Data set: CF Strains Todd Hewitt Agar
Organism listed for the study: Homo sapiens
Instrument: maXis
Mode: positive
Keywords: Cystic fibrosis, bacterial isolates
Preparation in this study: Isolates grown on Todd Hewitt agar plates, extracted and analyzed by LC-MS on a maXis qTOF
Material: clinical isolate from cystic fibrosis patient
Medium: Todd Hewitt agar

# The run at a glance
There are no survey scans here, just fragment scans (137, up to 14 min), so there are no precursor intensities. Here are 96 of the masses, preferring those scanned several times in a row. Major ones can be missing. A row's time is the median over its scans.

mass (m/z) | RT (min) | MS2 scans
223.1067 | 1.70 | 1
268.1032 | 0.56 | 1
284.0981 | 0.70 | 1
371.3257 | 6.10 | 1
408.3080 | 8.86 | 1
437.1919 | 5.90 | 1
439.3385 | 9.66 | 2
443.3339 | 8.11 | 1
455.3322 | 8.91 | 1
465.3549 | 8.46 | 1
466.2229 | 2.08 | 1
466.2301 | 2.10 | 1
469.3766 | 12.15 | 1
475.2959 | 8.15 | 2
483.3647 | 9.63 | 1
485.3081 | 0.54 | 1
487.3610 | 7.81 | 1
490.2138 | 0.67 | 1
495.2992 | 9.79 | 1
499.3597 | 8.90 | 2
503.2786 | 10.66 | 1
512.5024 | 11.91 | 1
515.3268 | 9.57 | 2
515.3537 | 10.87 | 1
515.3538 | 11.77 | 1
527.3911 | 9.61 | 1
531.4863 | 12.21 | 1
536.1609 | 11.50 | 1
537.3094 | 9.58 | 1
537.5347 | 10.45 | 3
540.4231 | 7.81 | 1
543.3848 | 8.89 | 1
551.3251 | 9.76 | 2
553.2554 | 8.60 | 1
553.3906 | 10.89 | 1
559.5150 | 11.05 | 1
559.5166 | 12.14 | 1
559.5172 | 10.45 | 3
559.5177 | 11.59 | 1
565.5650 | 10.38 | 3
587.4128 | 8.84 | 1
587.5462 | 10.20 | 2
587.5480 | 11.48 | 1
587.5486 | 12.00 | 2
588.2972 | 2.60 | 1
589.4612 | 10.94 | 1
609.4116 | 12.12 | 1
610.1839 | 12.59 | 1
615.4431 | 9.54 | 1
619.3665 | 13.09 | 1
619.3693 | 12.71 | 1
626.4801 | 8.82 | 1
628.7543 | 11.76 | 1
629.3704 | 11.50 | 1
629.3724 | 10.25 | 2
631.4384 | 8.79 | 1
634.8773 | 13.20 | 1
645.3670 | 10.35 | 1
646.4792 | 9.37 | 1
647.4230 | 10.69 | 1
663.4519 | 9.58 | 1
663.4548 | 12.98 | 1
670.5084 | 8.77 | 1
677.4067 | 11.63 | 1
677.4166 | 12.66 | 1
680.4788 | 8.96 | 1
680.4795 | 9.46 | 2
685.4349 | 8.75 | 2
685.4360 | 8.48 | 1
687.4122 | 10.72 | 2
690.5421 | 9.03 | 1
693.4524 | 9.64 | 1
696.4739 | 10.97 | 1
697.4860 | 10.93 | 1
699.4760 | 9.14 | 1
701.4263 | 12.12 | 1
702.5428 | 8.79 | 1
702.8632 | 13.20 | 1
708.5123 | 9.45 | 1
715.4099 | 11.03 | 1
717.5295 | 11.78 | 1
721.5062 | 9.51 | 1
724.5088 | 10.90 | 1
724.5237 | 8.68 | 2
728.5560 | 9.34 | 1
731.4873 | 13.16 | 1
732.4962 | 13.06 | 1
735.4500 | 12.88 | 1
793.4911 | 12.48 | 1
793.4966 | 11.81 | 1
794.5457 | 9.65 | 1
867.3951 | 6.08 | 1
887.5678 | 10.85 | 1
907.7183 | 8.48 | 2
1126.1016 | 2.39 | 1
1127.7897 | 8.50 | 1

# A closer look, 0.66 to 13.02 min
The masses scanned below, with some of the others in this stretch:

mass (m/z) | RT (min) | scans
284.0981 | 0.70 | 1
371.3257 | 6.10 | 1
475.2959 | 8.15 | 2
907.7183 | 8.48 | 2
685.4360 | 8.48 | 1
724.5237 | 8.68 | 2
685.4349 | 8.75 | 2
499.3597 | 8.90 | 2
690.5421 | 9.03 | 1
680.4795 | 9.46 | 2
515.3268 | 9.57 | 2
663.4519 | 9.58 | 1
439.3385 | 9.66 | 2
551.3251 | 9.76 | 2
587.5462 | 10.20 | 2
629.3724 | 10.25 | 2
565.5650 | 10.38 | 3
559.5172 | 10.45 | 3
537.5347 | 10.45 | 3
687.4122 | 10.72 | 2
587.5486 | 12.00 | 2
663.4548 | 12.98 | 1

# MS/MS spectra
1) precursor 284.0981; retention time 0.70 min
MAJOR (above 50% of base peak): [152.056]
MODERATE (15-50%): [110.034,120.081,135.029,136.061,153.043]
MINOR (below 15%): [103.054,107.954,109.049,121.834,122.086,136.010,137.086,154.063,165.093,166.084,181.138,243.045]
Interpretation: Ion C10H14N5O5+, likely [M+H]+ of C10H13N5O5; structure open. Estimated probability 1.00.
Peak formulas, by exact mass:
- 109.049 C3H9O4+
- 110.034 C4H4N3O+
- 120.081 C8H10N+
- 152.056 C5H6N5O+
Ranked candidates for C10H13N5O5 [M+H]+:
- Guanosine, Nc1nc2c(ncn2C2OC(CO)C(O)C2O)c(=O)[nH]1: 0.27
- Nc1nc2c(ncn2CC2OC(O)C(O)C2O)c(=O)[nH]1: 0.05
- Crotonoside, Nc1nc(O)nc2c1ncn2C1OC(CO)C(O)C1O: 0.04
- Nc1[nH]c(=O)nc2c1ncn2C1(O)C(O)COC1CO: 0.03
- Nc1nc2c(ncn2C2(O)COC(CO)C2O)c(=O)[nH]1: 0.03
- not listed: 0.58

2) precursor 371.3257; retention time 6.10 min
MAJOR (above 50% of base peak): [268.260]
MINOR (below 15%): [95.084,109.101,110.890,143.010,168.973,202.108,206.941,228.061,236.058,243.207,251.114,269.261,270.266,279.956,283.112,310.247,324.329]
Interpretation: Composition C21H43N2O3+; not identified further. Estimated probability 0.98.
Peak formulas, by exact mass:
- 95.084 C7H11+
- 109.101 C8H13+
- 243.207 C13H27N2O2+
- 268.260 C17H34NO+

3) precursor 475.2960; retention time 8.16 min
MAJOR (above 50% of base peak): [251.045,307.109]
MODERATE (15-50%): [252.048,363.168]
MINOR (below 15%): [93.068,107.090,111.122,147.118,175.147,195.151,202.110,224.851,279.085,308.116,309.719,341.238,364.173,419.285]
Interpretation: Best ion formula, uncertain: C28H44O4P+. Estimated probability 0.80. Likely class: Organic phosphoric acids and derivatives.
Peak formulas, by exact mass:
- 93.068 C7H9+
- 175.147 C13H19+
- 251.045 C12H12O4P+
- 307.109 C16H20O4P+
Ranked candidates for C28H43O4P [M+H]+:
- CC(C)(C)CC(C)(C)c1ccc(OP(=O)(O)Oc2ccc(C(C)(C)CC(C)(C)C)cc2)cc1: 0.21
- bis(4-tert-butylphenyl) 2-ethylhexyl phosphate, CCCCC(CC)COP(=O)(Oc1ccc(C(C)(C)C)cc1)Oc1ccc(C(C)(C)C)cc1: 0.04
- bis(2,4-ditert-butylphenyl) hydrogen phosphate, CC(C)(C)c1ccc(OP(=O)(O)Oc2ccc(C(C)(C)C)cc2C(C)(C)C)c(C(C)(C)C)c1: 0.03
- not listed: 0.72

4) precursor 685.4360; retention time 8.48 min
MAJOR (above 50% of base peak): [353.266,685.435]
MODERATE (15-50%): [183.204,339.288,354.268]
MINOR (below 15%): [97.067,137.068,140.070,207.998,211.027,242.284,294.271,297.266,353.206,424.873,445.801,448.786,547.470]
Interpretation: Best ion formula, uncertain: C42H63NaO4P+. This ion alone may not settle the call.

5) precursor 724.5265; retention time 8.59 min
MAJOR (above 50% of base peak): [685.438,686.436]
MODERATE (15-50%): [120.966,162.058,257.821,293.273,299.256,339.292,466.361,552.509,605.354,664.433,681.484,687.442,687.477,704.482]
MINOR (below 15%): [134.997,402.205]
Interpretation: Best ion formula, uncertain: C39H76NNaO7P+. This ion alone may not settle the call. Some main peaks are unassigned, so the spectrum may be mixed.

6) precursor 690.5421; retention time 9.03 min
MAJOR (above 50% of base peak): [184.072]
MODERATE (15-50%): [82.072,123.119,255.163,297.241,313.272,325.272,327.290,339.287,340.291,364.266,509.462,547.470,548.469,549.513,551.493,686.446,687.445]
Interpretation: Lipid: PC O-30:1 (C38H76NO7P, [M+H]+). Only the total of carbons and double bonds is known.
Peak formulas, by exact mass:
- 184.072 C5H15NO4P+
- 297.241 C18H33O3+
- 313.272 C19H37O3+
- 325.272 C20H37O3+
- 339.287 C21H39O3+
- 547.470 C35H63O4+

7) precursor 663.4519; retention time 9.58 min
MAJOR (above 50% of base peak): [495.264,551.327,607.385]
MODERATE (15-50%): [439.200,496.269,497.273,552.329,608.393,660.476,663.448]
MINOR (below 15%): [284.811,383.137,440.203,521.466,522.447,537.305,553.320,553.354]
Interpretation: C42H63O4P, [M+H]+: Tris(2,4-di-tert-butylphenyl)phosphate or an isomer (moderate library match). CC(C)(C)c1ccc(OP(=O)(Oc2ccc(C(C)(C)C)cc2C(C)(C)C)Oc2ccc(C(C)(C)C)cc2C(C)(C)C)c(C(C)(C)C)c1. Belongs to Organic acids and derivatives > Organic phosphoric acids and derivatives.
Peak formulas, by exact mass:
- 383.137 C22H24O4P+
- 439.200 C26H32O4P+
- 495.264 C30H40O4P+
- 551.327 C34H48O4P+
- 663.448 precursor

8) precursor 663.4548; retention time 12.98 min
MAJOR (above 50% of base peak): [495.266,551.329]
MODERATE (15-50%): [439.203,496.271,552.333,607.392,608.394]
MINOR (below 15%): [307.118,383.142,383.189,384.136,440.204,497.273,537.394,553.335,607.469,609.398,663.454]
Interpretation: Neutral formula C42H63O4P ([M+H]+); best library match Tris(2,4-di-tert-butylphenyl)phosphate, SMILES CC(C)(C)c1ccc(OP(=O)(Oc2ccc(C(C)(C)C)cc2C(C)(C)C)Oc2ccc(C(C)(C)C)cc2C(C)(C)C)c(C(C)(C)C)c1. (Organic acids and derivatives / Organic phosphoric acids and derivatives).
Peak formulas, by exact mass:
- 383.142 C22H24O4P+
- 439.203 C26H32O4P+
- 495.266 C30H40O4P+
- 551.329 C34H48O4P+
- 607.392 C38H56O4P+
- 663.454 precursor

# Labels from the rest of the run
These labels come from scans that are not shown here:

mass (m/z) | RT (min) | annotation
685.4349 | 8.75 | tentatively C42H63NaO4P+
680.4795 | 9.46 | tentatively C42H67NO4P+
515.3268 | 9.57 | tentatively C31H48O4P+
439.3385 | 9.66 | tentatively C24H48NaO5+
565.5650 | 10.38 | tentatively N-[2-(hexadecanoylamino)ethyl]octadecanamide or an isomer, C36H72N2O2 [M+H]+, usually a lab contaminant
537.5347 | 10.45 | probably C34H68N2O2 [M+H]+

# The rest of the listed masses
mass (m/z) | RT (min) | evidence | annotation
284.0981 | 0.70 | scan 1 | probably C10H13N5O5 [M+H]+
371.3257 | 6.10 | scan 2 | C21H43N2O3+
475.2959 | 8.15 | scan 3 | tentatively C28H44O4P+
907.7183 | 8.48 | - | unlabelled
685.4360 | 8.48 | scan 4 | tentatively C42H63NaO4P+
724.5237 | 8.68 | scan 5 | tentatively C39H76NNaO7P+ (the spectrum may be mixed)
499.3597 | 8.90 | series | likely a PEG-type polymer or detergent, one of a series with steps of C2H4O
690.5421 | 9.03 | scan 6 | PC O-30:1, C38H76NO7P [M+H]+
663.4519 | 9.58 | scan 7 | tentatively Tris(2,4-di-tert-butylphenyl)phosphate or an isomer, C42H63O4P [M+H]+, usually a lab contaminant
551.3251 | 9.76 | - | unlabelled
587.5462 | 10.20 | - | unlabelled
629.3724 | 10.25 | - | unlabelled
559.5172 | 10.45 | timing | probably [M+Na]+ of the molecule that gives 537.5347 (C34H68N2O2)
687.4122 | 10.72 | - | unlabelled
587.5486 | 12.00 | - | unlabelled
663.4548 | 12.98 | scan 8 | putatively Tris(2,4-di-tert-butylphenyl)phosphate, C42H63O4P [M+H]+, usually a lab contaminant

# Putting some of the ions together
- At 10.45 min, 2 masses probably come from one molecule, C34H68N2O2: 537.5347 [M+H]+ and 559.5172 [M+Na]+.